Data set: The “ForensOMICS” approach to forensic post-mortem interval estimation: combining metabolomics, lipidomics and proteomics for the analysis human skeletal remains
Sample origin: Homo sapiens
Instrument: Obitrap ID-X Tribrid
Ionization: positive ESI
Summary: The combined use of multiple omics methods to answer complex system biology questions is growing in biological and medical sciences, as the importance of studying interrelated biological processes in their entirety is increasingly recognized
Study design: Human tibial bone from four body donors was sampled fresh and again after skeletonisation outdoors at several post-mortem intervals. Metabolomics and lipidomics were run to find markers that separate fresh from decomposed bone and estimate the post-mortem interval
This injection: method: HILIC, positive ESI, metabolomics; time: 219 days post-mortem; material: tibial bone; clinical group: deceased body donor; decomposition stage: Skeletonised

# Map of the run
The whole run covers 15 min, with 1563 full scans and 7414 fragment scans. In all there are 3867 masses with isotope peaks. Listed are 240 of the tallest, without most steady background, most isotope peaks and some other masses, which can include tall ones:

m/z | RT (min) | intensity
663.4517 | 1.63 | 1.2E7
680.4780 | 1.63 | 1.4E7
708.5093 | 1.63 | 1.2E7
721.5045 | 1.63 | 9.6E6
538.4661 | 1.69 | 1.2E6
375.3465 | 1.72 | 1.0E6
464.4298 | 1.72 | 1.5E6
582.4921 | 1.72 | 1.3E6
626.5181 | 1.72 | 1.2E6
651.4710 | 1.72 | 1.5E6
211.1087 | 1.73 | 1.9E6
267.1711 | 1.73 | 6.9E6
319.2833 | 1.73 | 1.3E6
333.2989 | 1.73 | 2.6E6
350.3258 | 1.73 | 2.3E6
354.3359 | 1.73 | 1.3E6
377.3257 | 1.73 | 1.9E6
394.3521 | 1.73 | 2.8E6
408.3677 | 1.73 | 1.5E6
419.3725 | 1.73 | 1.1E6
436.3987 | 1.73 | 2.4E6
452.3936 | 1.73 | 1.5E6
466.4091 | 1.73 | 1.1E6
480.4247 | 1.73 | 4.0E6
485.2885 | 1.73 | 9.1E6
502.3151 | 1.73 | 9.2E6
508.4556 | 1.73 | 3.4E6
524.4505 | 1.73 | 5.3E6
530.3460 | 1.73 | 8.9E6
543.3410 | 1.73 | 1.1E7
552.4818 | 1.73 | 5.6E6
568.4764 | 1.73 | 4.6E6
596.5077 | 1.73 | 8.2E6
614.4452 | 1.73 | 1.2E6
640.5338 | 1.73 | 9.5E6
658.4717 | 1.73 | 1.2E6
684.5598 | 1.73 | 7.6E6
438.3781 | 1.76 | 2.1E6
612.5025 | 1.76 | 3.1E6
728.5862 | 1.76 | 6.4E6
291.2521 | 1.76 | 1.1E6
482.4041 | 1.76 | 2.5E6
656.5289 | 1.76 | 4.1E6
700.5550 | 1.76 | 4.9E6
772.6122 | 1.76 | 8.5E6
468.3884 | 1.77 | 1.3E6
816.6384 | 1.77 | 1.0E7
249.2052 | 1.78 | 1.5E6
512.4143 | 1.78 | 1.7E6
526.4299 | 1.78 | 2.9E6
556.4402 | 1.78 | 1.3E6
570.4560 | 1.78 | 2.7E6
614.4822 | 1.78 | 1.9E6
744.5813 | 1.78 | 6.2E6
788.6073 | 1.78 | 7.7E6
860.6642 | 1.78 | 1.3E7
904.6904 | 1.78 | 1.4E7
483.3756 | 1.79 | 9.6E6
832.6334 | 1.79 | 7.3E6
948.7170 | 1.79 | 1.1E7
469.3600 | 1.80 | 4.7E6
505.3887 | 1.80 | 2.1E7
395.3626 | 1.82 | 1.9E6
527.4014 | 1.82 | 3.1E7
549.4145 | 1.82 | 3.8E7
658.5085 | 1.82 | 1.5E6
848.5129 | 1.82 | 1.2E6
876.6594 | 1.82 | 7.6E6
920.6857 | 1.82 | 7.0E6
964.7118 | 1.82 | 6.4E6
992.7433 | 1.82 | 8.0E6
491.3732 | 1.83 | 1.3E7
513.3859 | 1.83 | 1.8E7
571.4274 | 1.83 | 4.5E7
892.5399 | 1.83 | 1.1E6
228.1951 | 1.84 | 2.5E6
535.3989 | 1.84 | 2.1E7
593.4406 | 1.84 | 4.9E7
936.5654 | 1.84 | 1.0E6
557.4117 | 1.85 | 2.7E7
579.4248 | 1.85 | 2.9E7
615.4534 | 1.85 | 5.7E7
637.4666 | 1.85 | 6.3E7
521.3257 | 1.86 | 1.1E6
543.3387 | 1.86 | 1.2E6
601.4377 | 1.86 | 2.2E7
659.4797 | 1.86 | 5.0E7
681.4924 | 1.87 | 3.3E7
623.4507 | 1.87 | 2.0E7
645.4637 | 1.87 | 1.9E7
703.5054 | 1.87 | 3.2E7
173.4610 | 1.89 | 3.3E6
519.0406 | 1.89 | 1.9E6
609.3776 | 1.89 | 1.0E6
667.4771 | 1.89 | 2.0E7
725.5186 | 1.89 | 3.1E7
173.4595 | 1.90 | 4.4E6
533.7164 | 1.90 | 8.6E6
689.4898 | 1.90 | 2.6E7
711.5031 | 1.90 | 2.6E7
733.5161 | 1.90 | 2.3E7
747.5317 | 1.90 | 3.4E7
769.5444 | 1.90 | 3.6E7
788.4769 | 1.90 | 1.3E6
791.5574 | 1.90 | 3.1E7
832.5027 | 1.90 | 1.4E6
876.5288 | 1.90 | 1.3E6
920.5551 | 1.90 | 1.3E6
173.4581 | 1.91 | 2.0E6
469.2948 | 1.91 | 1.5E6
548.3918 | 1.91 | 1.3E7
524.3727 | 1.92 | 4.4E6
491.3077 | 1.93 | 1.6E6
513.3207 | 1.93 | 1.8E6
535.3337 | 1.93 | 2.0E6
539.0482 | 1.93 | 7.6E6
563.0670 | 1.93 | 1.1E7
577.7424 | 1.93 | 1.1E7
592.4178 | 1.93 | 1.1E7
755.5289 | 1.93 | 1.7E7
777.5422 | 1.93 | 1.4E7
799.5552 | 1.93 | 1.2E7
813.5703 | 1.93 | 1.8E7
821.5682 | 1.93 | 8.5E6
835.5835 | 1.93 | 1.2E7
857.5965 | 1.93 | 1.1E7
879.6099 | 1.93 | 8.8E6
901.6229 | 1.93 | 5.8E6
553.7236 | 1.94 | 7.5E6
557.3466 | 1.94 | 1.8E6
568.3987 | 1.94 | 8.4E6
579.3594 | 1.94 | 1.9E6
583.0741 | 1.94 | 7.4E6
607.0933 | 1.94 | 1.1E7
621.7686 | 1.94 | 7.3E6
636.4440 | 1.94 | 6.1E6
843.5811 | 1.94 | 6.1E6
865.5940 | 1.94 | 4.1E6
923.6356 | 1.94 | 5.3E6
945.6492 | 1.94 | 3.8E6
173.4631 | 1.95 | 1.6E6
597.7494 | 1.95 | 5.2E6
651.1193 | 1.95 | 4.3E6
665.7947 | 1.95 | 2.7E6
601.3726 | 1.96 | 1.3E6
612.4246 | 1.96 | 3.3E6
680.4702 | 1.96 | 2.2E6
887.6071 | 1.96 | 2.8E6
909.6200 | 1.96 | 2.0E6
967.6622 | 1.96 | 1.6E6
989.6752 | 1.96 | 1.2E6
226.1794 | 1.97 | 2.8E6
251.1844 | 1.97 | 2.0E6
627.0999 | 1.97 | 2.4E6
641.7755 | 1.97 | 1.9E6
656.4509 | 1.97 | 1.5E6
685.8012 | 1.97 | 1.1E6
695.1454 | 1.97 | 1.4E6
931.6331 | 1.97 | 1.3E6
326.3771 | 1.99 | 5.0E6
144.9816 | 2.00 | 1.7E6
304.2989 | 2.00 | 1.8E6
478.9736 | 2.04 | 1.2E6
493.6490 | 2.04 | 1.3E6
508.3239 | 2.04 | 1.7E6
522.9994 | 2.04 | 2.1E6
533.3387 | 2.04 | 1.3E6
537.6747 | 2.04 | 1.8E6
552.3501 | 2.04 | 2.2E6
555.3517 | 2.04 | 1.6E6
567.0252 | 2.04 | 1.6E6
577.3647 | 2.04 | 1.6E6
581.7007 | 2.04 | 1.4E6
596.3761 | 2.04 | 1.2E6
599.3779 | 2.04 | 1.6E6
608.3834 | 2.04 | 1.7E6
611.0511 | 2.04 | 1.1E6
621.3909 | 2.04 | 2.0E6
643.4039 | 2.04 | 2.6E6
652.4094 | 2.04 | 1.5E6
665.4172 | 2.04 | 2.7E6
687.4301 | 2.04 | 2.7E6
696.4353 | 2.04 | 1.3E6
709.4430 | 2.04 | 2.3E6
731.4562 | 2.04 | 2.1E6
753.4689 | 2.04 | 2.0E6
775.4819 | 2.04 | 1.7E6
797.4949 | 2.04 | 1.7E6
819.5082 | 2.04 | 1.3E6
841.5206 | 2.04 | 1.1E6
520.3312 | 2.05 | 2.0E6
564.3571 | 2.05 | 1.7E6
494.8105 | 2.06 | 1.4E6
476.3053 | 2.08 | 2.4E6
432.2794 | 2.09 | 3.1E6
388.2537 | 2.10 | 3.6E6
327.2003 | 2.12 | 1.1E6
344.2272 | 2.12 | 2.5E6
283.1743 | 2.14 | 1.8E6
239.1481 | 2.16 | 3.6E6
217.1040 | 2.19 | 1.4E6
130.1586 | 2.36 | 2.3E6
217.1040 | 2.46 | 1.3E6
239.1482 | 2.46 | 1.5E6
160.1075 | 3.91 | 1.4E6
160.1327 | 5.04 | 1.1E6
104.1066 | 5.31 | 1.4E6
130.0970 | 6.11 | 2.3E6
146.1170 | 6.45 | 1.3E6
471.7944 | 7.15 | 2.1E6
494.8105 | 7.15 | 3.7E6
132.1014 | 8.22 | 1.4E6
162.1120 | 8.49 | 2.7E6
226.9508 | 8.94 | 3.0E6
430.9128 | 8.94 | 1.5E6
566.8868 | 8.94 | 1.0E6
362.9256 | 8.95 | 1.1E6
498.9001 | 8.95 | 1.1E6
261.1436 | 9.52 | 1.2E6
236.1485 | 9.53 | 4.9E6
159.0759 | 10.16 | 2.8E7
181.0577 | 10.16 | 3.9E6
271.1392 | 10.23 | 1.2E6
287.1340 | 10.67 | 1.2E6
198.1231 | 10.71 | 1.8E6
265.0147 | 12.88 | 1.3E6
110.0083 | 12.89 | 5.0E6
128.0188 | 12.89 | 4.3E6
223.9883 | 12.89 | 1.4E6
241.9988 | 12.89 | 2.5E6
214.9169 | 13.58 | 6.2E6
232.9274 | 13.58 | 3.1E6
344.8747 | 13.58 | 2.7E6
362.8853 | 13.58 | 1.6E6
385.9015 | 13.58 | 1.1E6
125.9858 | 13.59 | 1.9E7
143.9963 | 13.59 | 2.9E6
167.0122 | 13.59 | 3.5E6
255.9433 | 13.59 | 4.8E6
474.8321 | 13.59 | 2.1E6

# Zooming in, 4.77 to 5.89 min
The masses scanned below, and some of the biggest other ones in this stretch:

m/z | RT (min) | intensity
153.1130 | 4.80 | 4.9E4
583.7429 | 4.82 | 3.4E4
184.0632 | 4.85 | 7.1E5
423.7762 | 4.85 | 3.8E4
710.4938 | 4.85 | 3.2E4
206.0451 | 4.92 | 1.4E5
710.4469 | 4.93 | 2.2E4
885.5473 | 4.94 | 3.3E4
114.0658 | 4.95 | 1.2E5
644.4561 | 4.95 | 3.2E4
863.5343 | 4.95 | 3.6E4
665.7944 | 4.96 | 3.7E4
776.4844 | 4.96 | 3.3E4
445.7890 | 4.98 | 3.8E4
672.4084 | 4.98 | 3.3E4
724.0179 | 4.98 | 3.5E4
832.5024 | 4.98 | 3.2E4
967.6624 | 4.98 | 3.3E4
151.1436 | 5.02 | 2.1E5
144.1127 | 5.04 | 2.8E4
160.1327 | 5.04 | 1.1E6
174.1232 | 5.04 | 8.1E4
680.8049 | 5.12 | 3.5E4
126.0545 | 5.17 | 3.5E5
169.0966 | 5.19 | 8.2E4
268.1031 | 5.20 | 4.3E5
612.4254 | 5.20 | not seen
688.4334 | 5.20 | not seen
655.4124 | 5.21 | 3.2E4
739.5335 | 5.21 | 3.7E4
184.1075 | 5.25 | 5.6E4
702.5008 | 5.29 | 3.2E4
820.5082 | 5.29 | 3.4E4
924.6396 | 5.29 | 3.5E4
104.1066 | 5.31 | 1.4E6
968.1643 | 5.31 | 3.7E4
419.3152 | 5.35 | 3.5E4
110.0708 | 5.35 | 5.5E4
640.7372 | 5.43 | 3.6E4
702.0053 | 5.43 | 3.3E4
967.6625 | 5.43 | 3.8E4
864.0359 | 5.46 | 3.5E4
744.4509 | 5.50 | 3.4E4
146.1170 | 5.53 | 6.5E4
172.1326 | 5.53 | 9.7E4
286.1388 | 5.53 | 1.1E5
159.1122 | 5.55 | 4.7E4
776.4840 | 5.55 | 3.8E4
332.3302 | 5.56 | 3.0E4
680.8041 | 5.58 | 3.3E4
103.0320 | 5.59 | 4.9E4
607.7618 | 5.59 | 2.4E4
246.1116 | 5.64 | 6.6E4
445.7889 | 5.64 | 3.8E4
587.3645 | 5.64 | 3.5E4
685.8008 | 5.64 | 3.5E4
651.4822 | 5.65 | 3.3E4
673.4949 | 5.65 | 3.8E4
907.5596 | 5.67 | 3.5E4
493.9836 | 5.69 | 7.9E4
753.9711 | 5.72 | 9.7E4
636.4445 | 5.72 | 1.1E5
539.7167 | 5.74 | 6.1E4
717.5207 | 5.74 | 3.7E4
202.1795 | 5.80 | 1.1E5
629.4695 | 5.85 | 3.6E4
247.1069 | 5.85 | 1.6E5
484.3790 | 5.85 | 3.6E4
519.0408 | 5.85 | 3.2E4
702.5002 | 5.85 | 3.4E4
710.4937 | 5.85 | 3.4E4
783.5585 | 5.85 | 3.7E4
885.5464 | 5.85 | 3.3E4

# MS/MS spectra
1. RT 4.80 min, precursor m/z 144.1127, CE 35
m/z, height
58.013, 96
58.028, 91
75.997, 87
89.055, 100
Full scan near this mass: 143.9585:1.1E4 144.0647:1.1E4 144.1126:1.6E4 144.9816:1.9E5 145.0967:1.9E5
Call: Ion formula probably C6H14N3O+. A better scan would help confirm this. Much of the strong signal is not assigned to this ion. The spectrum may be mixed.

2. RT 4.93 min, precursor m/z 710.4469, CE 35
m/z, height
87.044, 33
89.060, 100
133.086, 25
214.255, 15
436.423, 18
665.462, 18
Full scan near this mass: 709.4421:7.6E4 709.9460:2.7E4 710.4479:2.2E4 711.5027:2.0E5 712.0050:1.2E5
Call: No formula scored well. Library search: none. The spectrum may be mixed.

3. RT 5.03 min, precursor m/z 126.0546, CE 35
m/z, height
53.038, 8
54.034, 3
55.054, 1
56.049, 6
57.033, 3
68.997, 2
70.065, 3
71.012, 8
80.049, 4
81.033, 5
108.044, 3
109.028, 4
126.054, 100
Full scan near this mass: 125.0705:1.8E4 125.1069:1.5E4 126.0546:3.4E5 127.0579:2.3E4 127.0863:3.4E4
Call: Composition C6H8NO2+; not identified further.
Peak formulas, by exact mass:
- 53.038 = C4H5+ loss of C2H3NO2
- 54.034 = C3H4N+ loss of C3H4O2
- 55.054 = C4H7+ loss of C2HNO2
- 56.049 = C3H6N+ loss of C3H2O2
- 57.033 = C3H5O+ loss of C3H3NO
- 68.997 = C3HO2+ loss of C3H7N
- 70.065 = C4H8N+ loss of C2O2
- 71.012 = C3H3O2+ loss of C3H5N
- 80.049 = C5H6N+ loss of CH2O2
- 81.033 = C5H5O+ loss of CH3NO
- 108.044 = C6H6NO+ loss of H2O
- 109.028 = C6H5O2+ loss of NH3
- 126.054 = C6H8NO2+ (precursor)

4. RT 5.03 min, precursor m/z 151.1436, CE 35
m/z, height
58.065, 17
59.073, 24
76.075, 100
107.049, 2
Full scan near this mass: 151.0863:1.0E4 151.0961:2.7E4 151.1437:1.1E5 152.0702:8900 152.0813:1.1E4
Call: Composition C6H19N2O2+; not identified further.
Peak formulas, by exact mass:
- 58.065 = C3H8N+
- 76.075 = C3H10NO+ loss of C3H9NO

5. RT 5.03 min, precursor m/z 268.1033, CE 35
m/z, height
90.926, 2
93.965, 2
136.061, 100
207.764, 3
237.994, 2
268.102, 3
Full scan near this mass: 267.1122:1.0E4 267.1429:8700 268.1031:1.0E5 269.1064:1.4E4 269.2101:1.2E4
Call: Composition C10H14N5O4+; not identified further.
Peak formulas, by exact mass:
- 136.061 = C5H6N5+ loss of C5H8O4
- 268.102 = C10H14N5O4+ (precursor)
Possible structures for C10H13N5O4 [M+H]+ (probability):
- 2-(hydroxymethyl)-5-(2-imino-1H-purin-9-yl)oxolane-3,4-diol, N=c1nc2c(c[nH]1)ncn2C1OC(CO)C(O)C1O 0.22
- Adenosine, Nc1ncnc2c1ncn2C1OC(CO)C(O)C1O 0.07
- Nc1nncc2c1ncn2C1OC(CO)C(O)C1O 0.05
- something else 0.66

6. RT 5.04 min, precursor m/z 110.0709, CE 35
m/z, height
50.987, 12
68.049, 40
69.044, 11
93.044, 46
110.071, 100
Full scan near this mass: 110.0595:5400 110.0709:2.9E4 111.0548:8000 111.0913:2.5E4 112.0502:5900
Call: Ion C5H8N3+, likely [M+H]+ of C5H7N3; structure open.
Peak formulas, by exact mass:
- 68.049 = C4H6N+ loss of CH2N2
- 69.044 = C3H5N2+ loss of C2H3N
- 93.044 = C5H5N2+ loss of NH3
- 110.071 = C5H8N3+ (precursor)
Possible structures for C5H7N3 [M+H]+ (probability):
- 2-amino-4-methylpyrimidine, Cc1ccnc(N)n1 0.28
- something else 0.72

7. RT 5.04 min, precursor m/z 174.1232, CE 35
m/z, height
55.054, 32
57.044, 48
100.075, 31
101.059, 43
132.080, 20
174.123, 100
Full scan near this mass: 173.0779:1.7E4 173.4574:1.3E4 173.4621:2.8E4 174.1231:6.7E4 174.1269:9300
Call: Ion C7H16N3O2+, likely [M+H]+ of C7H15N3O2; structure open. Likely class: Carboxylic acids and derivatives.
Peak formulas, by exact mass:
- 55.054 = C4H7+ loss of C3H9N3O2
- 57.044 = C2H5N2+ loss of C5H11NO2
- 100.075 = C5H10NO+ loss of C2H6N2O
- 101.059 = C5H9O2+ loss of C2H7N3
- 174.123 = C7H16N3O2+ (precursor)
Possible structures for C7H15N3O2 [M+H]+ (probability):
- 5-[(N'-methylcarbamimidoyl)amino]pentanoic acid, CN=C(N)NCCCCC(=O)O 0.13
- something else 0.87

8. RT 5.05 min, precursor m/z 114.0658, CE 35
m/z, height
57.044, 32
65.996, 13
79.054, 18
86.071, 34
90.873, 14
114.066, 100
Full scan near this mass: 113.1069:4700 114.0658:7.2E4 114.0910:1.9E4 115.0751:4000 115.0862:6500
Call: Ion C4H8N3O+, likely [M+H]+ of C4H7N3O; structure open.
Peak formulas, by exact mass:
- 57.044 = C2H5N2+ loss of C2H3NO
- 86.071 = C3H8N3+ loss of CO
- 114.066 = C4H8N3O+ (precursor)
Possible structures for C4H7N3O [M+H]+ (probability):
- Creatinine, CN1CC(=O)NC1=N 0.34
- something else 0.66

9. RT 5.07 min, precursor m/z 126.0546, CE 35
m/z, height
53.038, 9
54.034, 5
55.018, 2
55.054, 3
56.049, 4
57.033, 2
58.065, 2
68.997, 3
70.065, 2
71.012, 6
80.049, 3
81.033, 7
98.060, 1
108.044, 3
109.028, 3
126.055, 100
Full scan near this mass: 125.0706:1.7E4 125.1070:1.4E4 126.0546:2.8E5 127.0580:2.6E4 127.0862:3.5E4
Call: Composition C6H8NO2+; not identified further.
Peak formulas, by exact mass:
- 53.038 = C4H5+ loss of C2H3NO2
- 54.034 = C3H4N+ loss of C3H4O2
- 55.018 = C3H3O+ loss of C3H5NO
- 55.054 = C4H7+ loss of C2HNO2
- 56.049 = C3H6N+ loss of C3H2O2
- 57.033 = C3H5O+ loss of C3H3NO
- 68.997 = C3HO2+ loss of C3H7N
- 70.065 = C4H8N+ loss of C2O2
- 71.012 = C3H3O2+ loss of C3H5N
- 80.049 = C5H6N+ loss of CH2O2
- 81.033 = C5H5O+ loss of CH3NO
- 98.060 = C5H8NO+ loss of CO
- 108.044 = C6H6NO+ loss of H2O
- 109.028 = C6H5O2+ loss of NH3
- 126.055 = C6H8NO2+ (precursor)

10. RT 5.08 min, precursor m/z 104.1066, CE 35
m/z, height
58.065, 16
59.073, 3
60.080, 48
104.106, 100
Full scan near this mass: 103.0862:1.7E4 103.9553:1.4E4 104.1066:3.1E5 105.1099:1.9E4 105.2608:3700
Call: Composition C5H14NO+; not identified further. Likely class: Organonitrogen compounds. May be an in-source fragment.
Peak formulas, by exact mass:
- 58.065 = C3H8N+ loss of C2H6O
- 60.080 = C3H10N+ loss of C2H4O
- 104.106 = C5H14NO+ (precursor)

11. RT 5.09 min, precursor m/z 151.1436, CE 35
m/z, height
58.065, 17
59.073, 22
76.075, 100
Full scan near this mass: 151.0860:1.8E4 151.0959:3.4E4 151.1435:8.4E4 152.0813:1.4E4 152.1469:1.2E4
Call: Composition C6H19N2O2+; not identified further. Likely class: Organonitrogen compounds.
Peak formulas, by exact mass:
- 58.065 = C3H8N+
- 76.075 = C3H10NO+ loss of C3H9NO

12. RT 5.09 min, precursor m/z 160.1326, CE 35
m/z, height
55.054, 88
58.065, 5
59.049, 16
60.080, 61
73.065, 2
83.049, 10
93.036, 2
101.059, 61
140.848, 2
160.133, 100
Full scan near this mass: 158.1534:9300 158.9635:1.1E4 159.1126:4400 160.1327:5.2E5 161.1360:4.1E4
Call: Composition C8H18NO2+; not identified further.
Peak formulas, by exact mass:
- 55.054 = C4H7+ loss of C4H11NO2
- 58.065 = C3H8N+ loss of C5H10O2
- 59.049 = C3H7O+ loss of C5H11NO
- 60.080 = C3H10N+ loss of C5H8O2
- 83.049 = C5H7O+
- 101.059 = C5H9O2+ loss of C3H9N
- 160.133 = C8H18NO2+ (precursor)

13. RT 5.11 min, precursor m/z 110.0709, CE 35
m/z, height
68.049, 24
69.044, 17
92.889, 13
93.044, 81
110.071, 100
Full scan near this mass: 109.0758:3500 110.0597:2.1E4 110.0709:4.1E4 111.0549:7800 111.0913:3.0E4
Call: Ion C5H8N3+, likely [M+H]+ of C5H7N3; structure open.
Peak formulas, by exact mass:
- 68.049 = C4H6N+ loss of CH2N2
- 69.044 = C3H5N2+ loss of C2H3N
- 93.044 = C5H5N2+ loss of NH3
- 110.071 = C5H8N3+ (precursor)
Possible structures for C5H7N3 [M+H]+ (probability):
- 2-amino-4-methylpyrimidine, Cc1ccnc(N)n1 0.12
- CC1=NC(=N)N=C1C (in silico) 0.03
- something else 0.85

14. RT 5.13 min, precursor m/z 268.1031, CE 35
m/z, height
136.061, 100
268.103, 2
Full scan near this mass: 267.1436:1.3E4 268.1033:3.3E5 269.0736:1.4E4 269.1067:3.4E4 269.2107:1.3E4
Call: [M+H]+ of C10H13N5O4; a weak lead is Adenosine, Nc1ncnc2c1ncn2C1OC(CO)C(O)C1O or something close to it. A better scan would help confirm this.
Peak formulas, by exact mass:
- 136.061 = C5H6N5+ loss of C5H8O4
- 268.103 = C10H14N5O4+ (precursor)
Possible structures for C10H13N5O4 [M+H]+ (probability):
- Adenosine, Nc1ncnc2c1ncn2C1OC(CO)C(O)C1O 0.47
- something else 0.53

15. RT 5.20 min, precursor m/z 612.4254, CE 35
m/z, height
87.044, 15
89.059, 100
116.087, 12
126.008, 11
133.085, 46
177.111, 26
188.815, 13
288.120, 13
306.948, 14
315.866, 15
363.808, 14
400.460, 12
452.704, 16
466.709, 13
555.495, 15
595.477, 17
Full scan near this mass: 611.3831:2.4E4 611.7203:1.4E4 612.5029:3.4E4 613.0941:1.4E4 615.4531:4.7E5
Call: No formula scored well. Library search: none.

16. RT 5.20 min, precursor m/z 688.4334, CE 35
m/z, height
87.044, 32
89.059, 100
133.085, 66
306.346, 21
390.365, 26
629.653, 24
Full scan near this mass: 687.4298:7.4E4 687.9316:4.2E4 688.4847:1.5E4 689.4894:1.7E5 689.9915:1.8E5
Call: No formula scored well. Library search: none.

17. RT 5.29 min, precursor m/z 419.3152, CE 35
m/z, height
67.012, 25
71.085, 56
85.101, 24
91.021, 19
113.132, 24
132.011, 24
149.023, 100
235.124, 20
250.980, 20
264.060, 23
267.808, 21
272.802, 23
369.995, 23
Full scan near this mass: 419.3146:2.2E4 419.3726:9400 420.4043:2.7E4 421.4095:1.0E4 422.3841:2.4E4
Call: Composition C26H43O4+; not identified further.
Peak formulas, by exact mass:
- 71.085 = C5H11+
- 85.101 = C6H13+
- 113.132 = C8H17+
- 149.023 = C8H5O3+

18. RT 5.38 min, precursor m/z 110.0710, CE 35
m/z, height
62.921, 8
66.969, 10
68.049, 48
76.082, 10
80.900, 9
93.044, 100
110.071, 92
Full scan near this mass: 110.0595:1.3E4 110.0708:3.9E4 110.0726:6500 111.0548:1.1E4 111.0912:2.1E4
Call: Ion C5H8N3+, likely [M+H]+ of C5H7N3; structure open.
Peak formulas, by exact mass:
- 68.049 = C4H6N+ loss of CH2N2
- 93.044 = C5H5N2+ loss of NH3
- 110.071 = C5H8N3+ (precursor)

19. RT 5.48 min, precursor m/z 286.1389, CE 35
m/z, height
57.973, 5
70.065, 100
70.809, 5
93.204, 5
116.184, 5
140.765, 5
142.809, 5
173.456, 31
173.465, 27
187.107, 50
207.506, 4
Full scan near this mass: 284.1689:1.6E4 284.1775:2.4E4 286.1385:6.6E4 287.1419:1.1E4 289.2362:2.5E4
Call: Composition C12H20N3O5+; not identified further.
Peak formulas, by exact mass:
- 70.065 = C4H8N+
- 187.107 = C8H15N2O3+ loss of C4H5NO2

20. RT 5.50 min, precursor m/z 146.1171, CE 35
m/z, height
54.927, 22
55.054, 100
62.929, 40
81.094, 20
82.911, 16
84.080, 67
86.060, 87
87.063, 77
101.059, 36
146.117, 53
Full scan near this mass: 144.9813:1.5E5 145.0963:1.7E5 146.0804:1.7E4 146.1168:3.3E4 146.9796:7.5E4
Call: Ion formula probably C7H16NO2+. The call may need more than this one scan.
Peak formulas, by exact mass:
- 55.054 = C4H7+ loss of C3H9NO2
- 84.080 = C5H10N+ loss of C2H6O2
- 86.060 = C4H8NO+ loss of C3H8O
- 101.059 = C5H9O2+ loss of C2H7N
- 146.117 = C7H16NO2+ (precursor)

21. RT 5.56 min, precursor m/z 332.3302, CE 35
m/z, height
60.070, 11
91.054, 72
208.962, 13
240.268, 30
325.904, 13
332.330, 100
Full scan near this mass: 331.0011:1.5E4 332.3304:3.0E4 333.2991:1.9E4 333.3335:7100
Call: [M]+ of C23H42N; a weak lead is Benzyl-dimethyl-tetradecylammonium, CCCCCCCCCCCCCC[N+](C)(C)Cc1ccccc1 or something close to it.
Peak formulas, by exact mass:
- 91.054 = C7H7+
- 240.268 = C16H34N+ loss of C7H8
- 332.330 = C23H42N+ (precursor)

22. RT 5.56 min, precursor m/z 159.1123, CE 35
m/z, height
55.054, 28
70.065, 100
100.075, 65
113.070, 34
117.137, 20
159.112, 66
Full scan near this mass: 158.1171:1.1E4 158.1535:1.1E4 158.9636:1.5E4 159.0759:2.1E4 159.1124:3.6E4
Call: Ion C7H15N2O2+, likely [M+H]+ of C7H14N2O2; structure open. The spectrum may be mixed.
Peak formulas, by exact mass:
- 55.054 = C4H7+ loss of C3H8N2O2
- 70.065 = C4H8N+ loss of C3H7NO2
- 100.075 = C5H10NO+ loss of C2H5NO
- 113.070 = C5H9N2O+ loss of C2H6O
- 159.112 = C7H15N2O2+ (precursor)

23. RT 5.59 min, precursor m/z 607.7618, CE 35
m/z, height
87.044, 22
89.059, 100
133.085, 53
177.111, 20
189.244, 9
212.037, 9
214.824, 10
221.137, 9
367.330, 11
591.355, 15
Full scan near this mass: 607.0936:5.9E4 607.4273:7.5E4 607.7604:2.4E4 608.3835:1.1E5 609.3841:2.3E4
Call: No formula scored well. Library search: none. The spectrum may be mixed.

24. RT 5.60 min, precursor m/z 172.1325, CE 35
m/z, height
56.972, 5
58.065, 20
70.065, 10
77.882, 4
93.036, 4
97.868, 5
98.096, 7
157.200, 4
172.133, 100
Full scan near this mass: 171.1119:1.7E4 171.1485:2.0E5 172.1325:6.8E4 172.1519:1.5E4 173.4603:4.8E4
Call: Ion C9H18NO2+, likely [M+H]+ of C9H17NO2; structure open. A better scan would help confirm this.
Peak formulas, by exact mass:
- 58.065 = C3H8N+ loss of C6H10O2
- 70.065 = C4H8N+ loss of C5H10O2
- 98.096 = C6H12N+ loss of C3H6O2
- 172.133 = C9H18NO2+ (precursor)

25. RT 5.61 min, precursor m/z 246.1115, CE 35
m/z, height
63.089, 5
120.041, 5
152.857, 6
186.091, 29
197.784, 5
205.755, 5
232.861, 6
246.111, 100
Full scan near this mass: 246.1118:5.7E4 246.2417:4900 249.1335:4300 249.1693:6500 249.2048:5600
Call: Ion formula probably C14H16NO3+. A better scan would help confirm this.

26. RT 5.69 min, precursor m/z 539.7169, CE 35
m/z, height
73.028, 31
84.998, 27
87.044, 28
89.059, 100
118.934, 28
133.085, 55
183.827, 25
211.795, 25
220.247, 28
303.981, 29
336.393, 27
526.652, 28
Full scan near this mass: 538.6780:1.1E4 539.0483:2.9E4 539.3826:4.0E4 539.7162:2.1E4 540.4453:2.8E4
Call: No formula scored well. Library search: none. The spectrum may be mixed.

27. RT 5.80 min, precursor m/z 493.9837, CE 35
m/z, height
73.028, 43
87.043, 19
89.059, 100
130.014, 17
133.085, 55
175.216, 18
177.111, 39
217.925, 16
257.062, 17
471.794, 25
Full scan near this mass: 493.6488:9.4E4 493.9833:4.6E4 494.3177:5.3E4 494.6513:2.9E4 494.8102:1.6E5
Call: No formula scored well. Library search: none. The spectrum may be mixed.

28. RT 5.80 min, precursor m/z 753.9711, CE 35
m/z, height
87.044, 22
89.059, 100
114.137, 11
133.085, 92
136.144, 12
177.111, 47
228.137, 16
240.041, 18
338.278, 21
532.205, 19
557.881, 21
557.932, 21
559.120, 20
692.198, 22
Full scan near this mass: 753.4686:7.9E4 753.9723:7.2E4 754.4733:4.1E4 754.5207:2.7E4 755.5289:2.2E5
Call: No formula scored well. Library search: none. The spectrum may be mixed.

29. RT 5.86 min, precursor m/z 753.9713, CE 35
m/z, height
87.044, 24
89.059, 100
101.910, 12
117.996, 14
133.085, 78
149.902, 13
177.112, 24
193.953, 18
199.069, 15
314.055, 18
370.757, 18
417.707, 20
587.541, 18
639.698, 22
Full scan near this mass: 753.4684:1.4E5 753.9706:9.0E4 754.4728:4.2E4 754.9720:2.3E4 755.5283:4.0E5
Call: No formula scored well. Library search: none. The spectrum may be mixed.

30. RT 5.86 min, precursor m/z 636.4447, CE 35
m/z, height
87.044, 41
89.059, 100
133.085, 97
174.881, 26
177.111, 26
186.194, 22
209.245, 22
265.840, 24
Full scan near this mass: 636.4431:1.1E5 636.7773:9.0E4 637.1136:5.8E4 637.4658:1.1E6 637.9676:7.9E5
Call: Formula candidates: C36H62NO8+, score 0.62. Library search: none.

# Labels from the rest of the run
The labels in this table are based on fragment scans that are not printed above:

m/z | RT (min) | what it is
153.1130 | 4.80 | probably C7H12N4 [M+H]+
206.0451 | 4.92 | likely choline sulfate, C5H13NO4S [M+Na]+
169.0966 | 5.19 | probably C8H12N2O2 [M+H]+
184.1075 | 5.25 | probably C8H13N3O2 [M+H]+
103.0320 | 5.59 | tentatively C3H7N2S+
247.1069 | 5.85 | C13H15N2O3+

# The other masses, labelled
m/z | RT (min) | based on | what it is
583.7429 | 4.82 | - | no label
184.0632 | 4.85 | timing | probably [M+H]+ of the molecule that gives 206.0451 (likely choline sulfate)
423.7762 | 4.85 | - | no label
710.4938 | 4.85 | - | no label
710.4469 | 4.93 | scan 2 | no label
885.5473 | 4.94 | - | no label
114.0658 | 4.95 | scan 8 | probably C4H7N3O [M+H]+
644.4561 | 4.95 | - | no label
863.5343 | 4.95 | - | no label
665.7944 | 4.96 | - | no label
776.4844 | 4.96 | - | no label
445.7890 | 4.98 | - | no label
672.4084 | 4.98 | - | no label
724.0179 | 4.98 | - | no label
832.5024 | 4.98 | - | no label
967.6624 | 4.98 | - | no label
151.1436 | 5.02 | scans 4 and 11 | C6H19N2O2+
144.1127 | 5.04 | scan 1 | tentatively C6H14N3O+ (the spectrum may be mixed)
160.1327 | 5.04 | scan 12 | C8H18NO2+
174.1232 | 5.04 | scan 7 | probably C7H15N3O2 [M+H]+
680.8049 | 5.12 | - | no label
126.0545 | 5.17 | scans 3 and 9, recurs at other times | C6H8NO2+ (perhaps background, or a peak's tail)
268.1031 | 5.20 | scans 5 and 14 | tentatively Adenosine or an isomer, C10H13N5O4 [M+H]+
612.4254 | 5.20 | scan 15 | no label
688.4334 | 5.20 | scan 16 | no label
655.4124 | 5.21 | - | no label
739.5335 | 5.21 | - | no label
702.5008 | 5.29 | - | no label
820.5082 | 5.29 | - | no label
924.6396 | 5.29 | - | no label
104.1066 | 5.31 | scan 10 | C5H14NO+
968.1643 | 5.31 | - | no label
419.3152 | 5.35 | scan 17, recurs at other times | C26H43O4+ (perhaps background, or a peak's tail)
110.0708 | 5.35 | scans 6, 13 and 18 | probably C5H7N3 [M+H]+
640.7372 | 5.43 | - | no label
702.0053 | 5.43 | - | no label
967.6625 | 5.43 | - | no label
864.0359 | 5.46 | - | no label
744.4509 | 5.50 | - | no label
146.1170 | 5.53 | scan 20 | tentatively C7H16NO2+
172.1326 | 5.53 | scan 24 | probably C9H17NO2 [M+H]+
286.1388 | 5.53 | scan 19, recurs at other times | C12H20N3O5+ (perhaps background, or a peak's tail)
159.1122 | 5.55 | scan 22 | probably C7H14N2O2 [M+H]+ (the spectrum may be mixed)
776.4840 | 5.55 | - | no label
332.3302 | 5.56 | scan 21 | tentatively Benzyl-dimethyl-tetradecylammonium or an isomer, C23H42N [M]+, usually a lab contaminant
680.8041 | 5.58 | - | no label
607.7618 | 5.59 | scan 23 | no label
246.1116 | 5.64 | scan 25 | tentatively C14H16NO3+
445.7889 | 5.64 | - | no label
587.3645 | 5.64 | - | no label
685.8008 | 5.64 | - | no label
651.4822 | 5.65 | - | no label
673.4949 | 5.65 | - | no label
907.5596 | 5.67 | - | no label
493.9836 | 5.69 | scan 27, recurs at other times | no label (perhaps background, or a peak's tail)
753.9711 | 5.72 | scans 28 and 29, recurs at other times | no label (perhaps background, or a peak's tail)
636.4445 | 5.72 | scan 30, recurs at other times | no label (perhaps background, or a peak's tail)
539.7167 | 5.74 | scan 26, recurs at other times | no label (perhaps background, or a peak's tail)
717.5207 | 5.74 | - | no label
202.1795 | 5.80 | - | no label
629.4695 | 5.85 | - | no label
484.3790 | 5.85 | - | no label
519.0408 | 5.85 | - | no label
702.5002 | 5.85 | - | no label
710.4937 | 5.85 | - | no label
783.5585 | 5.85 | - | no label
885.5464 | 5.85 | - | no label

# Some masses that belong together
- At 4.92 min, 2 masses probably come from one molecule, likely choline sulfate (C5H13NO4S): 206.0451 [M+Na]+ and 184.0632 [M+H]+.